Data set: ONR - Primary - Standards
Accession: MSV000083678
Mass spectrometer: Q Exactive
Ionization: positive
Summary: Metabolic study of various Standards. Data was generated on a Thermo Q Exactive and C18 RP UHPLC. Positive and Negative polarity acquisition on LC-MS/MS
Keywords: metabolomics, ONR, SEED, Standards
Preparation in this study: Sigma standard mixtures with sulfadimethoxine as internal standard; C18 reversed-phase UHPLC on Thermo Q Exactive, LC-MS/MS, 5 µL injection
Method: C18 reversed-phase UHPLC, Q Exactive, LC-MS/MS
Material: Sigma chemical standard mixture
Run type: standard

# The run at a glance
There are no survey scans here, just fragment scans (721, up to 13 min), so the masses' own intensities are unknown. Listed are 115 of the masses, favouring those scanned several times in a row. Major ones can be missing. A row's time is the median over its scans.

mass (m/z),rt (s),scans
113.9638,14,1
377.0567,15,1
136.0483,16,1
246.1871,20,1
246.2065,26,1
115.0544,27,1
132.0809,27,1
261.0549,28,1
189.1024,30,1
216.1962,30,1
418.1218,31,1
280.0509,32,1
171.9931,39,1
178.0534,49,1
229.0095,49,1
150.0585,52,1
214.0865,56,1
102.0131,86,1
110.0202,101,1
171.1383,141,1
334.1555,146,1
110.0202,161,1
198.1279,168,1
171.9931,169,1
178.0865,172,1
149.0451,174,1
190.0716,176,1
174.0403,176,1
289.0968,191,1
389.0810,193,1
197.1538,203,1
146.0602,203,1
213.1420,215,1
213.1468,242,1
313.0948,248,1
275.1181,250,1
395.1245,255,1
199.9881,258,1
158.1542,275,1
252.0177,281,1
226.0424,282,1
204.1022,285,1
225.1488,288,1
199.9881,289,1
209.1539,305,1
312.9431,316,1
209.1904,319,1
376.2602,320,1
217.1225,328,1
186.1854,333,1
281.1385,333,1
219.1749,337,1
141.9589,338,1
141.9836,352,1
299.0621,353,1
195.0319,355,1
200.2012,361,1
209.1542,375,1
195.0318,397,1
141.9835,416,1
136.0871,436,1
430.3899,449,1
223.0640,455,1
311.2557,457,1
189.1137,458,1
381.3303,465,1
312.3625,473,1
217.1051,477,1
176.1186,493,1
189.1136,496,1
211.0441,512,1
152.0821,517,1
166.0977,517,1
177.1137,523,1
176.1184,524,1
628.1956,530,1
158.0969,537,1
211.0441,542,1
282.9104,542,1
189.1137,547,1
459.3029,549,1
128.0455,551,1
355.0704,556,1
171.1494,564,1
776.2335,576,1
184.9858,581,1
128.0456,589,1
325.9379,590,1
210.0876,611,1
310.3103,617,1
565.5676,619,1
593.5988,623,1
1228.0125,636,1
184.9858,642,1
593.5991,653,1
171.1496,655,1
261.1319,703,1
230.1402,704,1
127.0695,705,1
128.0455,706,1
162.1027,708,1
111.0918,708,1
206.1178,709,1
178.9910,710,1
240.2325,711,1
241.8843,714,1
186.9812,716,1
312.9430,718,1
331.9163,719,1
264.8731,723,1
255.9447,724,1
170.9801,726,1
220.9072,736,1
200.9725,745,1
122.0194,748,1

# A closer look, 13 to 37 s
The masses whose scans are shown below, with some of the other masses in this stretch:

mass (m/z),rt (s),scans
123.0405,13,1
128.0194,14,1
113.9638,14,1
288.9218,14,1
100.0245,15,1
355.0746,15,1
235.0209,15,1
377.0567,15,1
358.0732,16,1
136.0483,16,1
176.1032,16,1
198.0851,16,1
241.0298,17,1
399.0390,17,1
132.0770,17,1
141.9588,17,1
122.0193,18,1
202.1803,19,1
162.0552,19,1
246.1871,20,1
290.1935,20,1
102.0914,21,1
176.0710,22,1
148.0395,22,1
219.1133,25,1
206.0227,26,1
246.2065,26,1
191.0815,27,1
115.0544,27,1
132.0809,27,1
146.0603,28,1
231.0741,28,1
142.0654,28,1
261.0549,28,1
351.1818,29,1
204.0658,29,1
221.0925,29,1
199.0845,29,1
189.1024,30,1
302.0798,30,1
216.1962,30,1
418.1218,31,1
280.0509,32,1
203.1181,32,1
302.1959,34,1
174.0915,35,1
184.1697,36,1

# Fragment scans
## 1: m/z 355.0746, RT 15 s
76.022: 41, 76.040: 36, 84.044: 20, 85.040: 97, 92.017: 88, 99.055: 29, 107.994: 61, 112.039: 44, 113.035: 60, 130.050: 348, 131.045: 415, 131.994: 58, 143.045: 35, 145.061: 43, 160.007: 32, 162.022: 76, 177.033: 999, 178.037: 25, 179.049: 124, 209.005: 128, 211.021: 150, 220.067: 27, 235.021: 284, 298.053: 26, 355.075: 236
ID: Fragments: 177.033 C5H9N2O3S+, 131.045 C4H7N2O3+. Likely Cys-Gly disulfide, NC(CSSCC(N)C(=O)NCC(=O)O)C(=O)NCC(=O)O or a close isomer (C10H18N4O6S2, [M+H]+). Confidence 0.74. Likely class: Carboxylic acids and derivatives.

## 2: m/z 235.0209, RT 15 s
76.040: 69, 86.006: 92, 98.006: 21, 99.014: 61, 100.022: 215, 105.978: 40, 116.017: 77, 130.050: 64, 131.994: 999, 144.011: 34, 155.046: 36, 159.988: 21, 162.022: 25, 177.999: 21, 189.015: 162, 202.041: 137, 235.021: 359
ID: Assigned ions: 131.994 C4H6NS2+, 100.022 C4H6NS+. Ion formula probably C7H11N2O3S2+. Confidence 0.87.

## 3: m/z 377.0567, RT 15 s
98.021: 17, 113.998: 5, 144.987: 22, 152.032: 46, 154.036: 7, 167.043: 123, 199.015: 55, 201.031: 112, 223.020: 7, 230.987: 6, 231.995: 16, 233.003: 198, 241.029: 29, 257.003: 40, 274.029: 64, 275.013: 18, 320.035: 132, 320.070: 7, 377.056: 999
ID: Comes out with scan 1, and together they fit one molecule, C10H18N4O6S2, as [M+H]+ there and [M+Na]+ here. That would make the ion C10H18N4NaO6S2+.
Ranked candidates for C10H18N4O6S2 [M+Na]+:
- Cys-Gly disulfide, NC(CSSCC(N)C(=O)NCC(=O)O)C(=O)NCC(=O)O: 0.47
- NCC(=O)NC(CSSCC(NC(=O)CN)C(=O)O)C(=O)O: 0.06
- NCC(=O)NC(CSSCC(N)C(=O)NCC(=O)O)C(=O)O: 0.04
- not listed: 0.43

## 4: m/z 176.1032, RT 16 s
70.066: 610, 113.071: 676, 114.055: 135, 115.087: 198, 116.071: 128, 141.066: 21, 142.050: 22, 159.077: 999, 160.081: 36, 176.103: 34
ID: Fragments: 159.077 C6H11N2O3+, 113.071 C5H9N2O+. Putatively Citrulline (C6H13N3O3, [M+H]+): NC(=O)NCCCC(N)C(=O)O. (Organic acids and derivatives / Carboxylic acids and derivatives)

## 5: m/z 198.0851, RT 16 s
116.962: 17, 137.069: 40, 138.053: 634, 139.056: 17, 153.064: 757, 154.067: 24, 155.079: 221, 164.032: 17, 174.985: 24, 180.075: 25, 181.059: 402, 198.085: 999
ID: Comes out with scan 4, and the two masses fit one molecule, C6H13N3O3, as [M+H]+ there and [M+Na]+ here. Peaks explained: 181.059 C6H10N2NaO3+, 155.079 C5H12N2NaO2+, 153.064 C5H10N2NaO2+, 138.053 C5H9NNaO2+. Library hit: Citrulline; C6H13N3O3; [M+Na]+; NC(=O)NCCCC(N)C(=O)O. No standard was run, so an isomer is possible.

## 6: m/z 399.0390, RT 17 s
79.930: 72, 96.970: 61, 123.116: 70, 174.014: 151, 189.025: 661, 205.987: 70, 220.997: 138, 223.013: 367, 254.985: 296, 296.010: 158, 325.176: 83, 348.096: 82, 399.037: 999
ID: Elutes with scan 1, and together they fit one molecule, C10H18N4O6S2, as [M+H]+ there and [M+2Na-H]+ here. Without that clue: Candidate ion formulas, none certain: C14H17ClN2NaO6S+, score 0.10.

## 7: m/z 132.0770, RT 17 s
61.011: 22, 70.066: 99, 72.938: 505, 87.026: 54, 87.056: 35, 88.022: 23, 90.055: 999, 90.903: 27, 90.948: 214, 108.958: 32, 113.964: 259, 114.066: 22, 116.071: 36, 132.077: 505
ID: [M+H]+ of C4H9N3O2, probably Creatine, CN(CC(=O)O)C(=N)N. Confidence 0.85. Likely class: Carboxylic acids and derivatives.
Ranked candidates for C4H9N3O2 [M+H]+:
- Creatine, CN(CC(=O)O)C(=N)N: 0.85
- not listed: 0.15

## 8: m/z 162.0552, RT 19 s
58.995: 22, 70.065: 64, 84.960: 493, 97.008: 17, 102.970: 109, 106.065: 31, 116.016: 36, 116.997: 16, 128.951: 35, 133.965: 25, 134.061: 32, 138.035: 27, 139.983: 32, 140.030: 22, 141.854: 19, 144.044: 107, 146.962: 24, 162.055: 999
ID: Likely metal adduct ion. Confidence 0.53.

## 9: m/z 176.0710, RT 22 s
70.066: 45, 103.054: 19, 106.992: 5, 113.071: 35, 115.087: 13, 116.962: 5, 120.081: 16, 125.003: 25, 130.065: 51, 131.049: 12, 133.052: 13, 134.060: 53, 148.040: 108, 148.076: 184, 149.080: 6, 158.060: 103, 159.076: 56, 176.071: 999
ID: Assigned product ions: 158.060 C10H8NO+, 148.076 C9H10NO+, 148.040 C8H6NO2+, 134.060 C8H8NO+. Likely formula C10H9NO2 ([M+H]+, ion C10H10NO2+). Confidence 0.71.

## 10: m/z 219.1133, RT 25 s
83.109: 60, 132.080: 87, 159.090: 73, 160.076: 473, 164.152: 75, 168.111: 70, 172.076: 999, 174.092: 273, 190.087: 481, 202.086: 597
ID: Fragment formulas: 202.086 C12H12NO2+, 190.087 C11H12NO2+, 172.076 C11H10NO+, 160.076 C10H10NO+. Likely formula C12H14N2O2 ([M+H]+, ion C12H15N2O2+). Confidence 0.98.

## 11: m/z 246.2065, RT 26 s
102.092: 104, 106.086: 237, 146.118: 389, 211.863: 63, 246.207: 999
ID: Assigned ions: 146.118 C7H16NO2+, 106.086 C4H12NO2+. Likely formula C13H27NO3 ([M+H]+, ion C13H28NO3+). Confidence 0.96.
Ranked candidates:
- CC1(C)CC(O)CC(C)(C)N1CCOCCO as [M+H]+ (in silico): 0.16
- CC1(C)CC(O)CC(C)(C)N1C(C)(O)CCO as [M+H]+: 0.04
- CC(C)(O)CON1C(C)(C)CC(O)CC1(C)C as [M+H]+: 0.04
- CC1(C)CC(O)CC(C)(C)[N+]1(CCO)CCO as [M]+: 0.03
- not listed: 0.73

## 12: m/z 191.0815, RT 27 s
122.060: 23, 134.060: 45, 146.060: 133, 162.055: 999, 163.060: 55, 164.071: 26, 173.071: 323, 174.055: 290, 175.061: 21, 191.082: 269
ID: Assigned ions: 174.055 C10H8NO2+, 173.071 C10H9N2O+, 162.055 C9H8NO2+, 146.060 C9H8NO+. Likely formula C10H10N2O2 ([M+H]+, ion C10H11N2O2+). Confidence 0.88.

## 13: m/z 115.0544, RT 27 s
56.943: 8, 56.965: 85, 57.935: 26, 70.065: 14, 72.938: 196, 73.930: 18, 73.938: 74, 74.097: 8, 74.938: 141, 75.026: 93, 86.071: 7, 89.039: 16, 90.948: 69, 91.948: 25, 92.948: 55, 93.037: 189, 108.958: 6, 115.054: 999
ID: Ion formula C9H7+; adduct and structure open. This ion alone may not settle the call.

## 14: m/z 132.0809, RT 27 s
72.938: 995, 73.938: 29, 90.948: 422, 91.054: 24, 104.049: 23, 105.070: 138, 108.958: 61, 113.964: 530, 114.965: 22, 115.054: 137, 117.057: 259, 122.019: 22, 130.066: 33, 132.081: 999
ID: Precursor loses NH3 to 115.054, HCN to 105.070. Ion formula C9H10N+; adduct and structure open. Some main peaks are unassigned, so the spectrum may be mixed.

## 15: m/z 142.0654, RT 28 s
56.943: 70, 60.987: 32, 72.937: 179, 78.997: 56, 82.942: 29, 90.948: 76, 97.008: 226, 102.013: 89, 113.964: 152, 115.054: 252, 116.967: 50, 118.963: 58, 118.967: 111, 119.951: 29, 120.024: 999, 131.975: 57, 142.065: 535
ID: Precursor loses HCN to 115.054, C2H7N to 97.008. Ion formula C10H8N+; adduct and structure open. This ion alone may not settle the call. Some main peaks are unassigned, so the spectrum may be mixed.

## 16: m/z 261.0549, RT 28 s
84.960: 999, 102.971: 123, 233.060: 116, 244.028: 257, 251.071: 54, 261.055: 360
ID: Likely inorganic or metal-containing ion. Confidence 0.80.

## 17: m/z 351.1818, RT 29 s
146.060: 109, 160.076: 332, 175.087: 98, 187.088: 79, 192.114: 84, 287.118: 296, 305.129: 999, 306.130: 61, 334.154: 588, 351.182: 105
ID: Fragments: 334.154 C20H20N3O2+, 305.129 C19H17N2O2+, 287.118 C19H15N2O+, 175.087 C10H11N2O+, 160.076 C10H10NO+, 146.060 C9H8NO+. Likely formula C20H22N4O2 ([M+H]+, ion C20H23N4O2+). Confidence 0.96.
Ranked candidates for C20H22N4O2 [M+H]+:
- NCCc1c[nH]c2ccc(O)c(-c3c(O)ccc4[nH]cc(CCN)c34)c12: 0.35
- NCCc1cn(-c2c(O)ccc3[nH]cc(CCN)c23)c2ccc(O)cc12: 0.08
- NCCc1c(-c2c(O)ccc3[nH]cc(CCN)c23)[nH]c2ccc(O)cc12: 0.06
- not listed: 0.51

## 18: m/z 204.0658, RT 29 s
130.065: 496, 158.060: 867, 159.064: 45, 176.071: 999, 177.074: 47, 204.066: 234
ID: Assigned product ions: 176.071 C10H10NO2+, 158.060 C10H8NO+, 130.065 C9H8N+. Ion formula C11H10NO3+; adduct and structure open. Confidence 1.00.

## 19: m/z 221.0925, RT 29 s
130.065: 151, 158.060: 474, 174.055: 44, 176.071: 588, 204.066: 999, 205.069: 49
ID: Precursor loses NH3 to 204.066, CH3NO to 176.071. Assigned product ions: 204.066 C11H10NO3+, 176.071 C10H10NO2+, 158.060 C10H8NO+, 130.065 C9H8N+. [M+H]+ of C11H12N2O3; best candidate, uncertain: Oxindolylalanine, NC(CC1C(=O)Nc2ccccc21)C(=O)O. Confidence 0.59.
Ranked candidates for C11H12N2O3 [M+H]+:
- Oxindolylalanine, NC(CC1C(=O)Nc2ccccc21)C(=O)O: 0.59
- 2-amino-3-(5-hydroxy-1H-indol-4-yl)propanoic acid, NC(Cc1c(O)ccc2[nH]ccc12)C(=O)O: 0.04
- 3-(4-oxo-2,3-dihydro-1H-quinazolin-2-yl)propanoic acid, O=C(O)CCC1NC(=O)c2ccccc2N1: 0.03
- not listed: 0.34

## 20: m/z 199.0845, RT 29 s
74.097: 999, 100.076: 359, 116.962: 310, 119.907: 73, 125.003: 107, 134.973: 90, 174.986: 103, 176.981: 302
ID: Unknown.

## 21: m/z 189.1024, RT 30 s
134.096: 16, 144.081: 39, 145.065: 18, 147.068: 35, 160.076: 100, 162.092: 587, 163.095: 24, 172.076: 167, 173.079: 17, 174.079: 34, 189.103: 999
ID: Assigned ions: 172.076 C11H10NO+, 162.092 C10H12NO+. Ion formula C11H13N2O+; adduct and structure open. Confidence 1.00.

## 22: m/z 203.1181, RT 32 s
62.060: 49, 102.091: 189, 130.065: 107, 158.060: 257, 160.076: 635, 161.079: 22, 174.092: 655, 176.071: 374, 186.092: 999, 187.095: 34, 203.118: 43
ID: Assigned ions: 186.092 C12H12NO+, 174.092 C11H12NO+, 160.076 C10H10NO+, 158.060 C10H8NO+, 130.065 C9H8N+, 62.060 C2H8NO+. Likely formula C12H14N2O ([M+H]+, ion C12H15N2O+). Confidence 0.95.
Ranked candidates for C12H14N2O [M+H]+:
- Tetrahydroharmol, CC1NCCc2c1[nH]c1cc(O)ccc21: 0.35
- 1-methyl-2,3,4,9-tetrahydro-1H-pyrido[3,4-b]indol-6-ol, CC1NCCc2c1[nH]c1ccc(O)cc21: 0.09
- 1,2,3,4,5,6-hexahydroazepino[4,5-b]indol-8-ol, Oc1ccc2c3c([nH]c2c1)CCNCC3: 0.08
- 1-methyl-2,3,4,9-tetrahydro-1H-pyrido[3,4-b]indol-5-ol, CC1NCCc2c1[nH]c1cccc(O)c21: 0.05
- not listed: 0.43

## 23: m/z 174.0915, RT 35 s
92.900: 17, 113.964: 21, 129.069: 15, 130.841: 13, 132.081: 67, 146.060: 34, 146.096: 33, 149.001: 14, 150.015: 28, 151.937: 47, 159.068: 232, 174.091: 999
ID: Fragment formulas: 146.096 C10H12N+, 146.060 C9H8NO+, 132.081 C9H10N+, 129.069 C10H9+. Ion formula C11H12NO+; adduct and structure open. Possibly formed in the source. Confidence 1.00.

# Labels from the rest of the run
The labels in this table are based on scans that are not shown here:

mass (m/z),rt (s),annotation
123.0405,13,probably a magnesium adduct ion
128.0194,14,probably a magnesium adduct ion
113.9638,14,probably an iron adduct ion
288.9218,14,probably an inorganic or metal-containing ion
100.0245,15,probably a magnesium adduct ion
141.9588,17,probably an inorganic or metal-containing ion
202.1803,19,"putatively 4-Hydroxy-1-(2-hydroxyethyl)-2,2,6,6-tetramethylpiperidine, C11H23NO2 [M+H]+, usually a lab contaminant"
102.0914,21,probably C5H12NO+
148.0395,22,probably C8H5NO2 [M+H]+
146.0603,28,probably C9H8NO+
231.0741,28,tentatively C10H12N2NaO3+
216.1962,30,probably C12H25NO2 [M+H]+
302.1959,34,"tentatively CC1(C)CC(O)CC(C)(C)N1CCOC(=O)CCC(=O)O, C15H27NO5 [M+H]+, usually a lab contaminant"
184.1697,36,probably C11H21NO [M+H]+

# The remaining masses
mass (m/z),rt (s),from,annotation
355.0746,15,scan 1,"likely Cys-Gly disulfide or an isomer, C10H18N4O6S2 [M+H]+"
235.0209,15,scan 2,tentatively C7H11N2O3S2+
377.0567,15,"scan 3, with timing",probably [M+Na]+ of the molecule that gives 355.0746 (likely Cys-Gly disulfide or an isomer)
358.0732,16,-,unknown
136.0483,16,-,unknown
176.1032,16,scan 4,"putatively Citrulline, C6H13N3O3 [M+H]+"
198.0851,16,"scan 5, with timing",probably [M+Na]+ of the molecule that gives 176.1032 (putatively Citrulline)
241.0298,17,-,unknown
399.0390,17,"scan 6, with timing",probably [M+2Na-H]+ of the molecule that gives 355.0746 (likely Cys-Gly disulfide or an isomer)
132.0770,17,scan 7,"likely Creatine, C4H9N3O2 [M+H]+"
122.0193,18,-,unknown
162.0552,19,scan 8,probably a metal adduct ion
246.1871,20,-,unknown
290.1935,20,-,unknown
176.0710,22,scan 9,probably C10H9NO2 [M+H]+
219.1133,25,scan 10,probably C12H14N2O2 [M+H]+
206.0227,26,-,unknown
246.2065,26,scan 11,probably C13H27NO3 [M+H]+
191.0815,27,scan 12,probably C10H10N2O2 [M+H]+
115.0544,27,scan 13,probably C9H7+
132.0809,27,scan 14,probably C9H10N+ (the spectrum may be mixed)
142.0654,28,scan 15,probably C10H8N+ (the spectrum may be mixed)
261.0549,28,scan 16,probably an inorganic or metal-containing ion
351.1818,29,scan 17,probably C20H22N4O2 [M+H]+
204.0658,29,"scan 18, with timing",probably [M+H-NH3]+ of the molecule that gives 221.0925 (tentatively Oxindolylalanine)
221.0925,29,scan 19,"tentatively Oxindolylalanine, C11H12N2O3 [M+H]+"
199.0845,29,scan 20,unknown
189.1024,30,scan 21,C11H13N2O+
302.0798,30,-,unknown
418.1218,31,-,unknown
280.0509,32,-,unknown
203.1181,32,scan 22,probably C12H14N2O [M+H]+
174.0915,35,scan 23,C11H12NO+

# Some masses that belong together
- At 15 s, 3 masses probably come from one molecule, likely Cys-Gly disulfide or an isomer (C10H18N4O6S2): 355.0746 [M+H]+, 377.0567 [M+Na]+ and 399.0390 [M+2Na-H]+.
- At 16 s, 2 masses probably come from one molecule, putatively Citrulline (C6H13N3O3): 176.1032 [M+H]+ and 198.0851 [M+Na]+.
- At 29 s, 2 masses probably come from one molecule, tentatively Oxindolylalanine (C11H12N2O3): 221.0925 [M+H]+ and 204.0658 [M+H-NH3]+.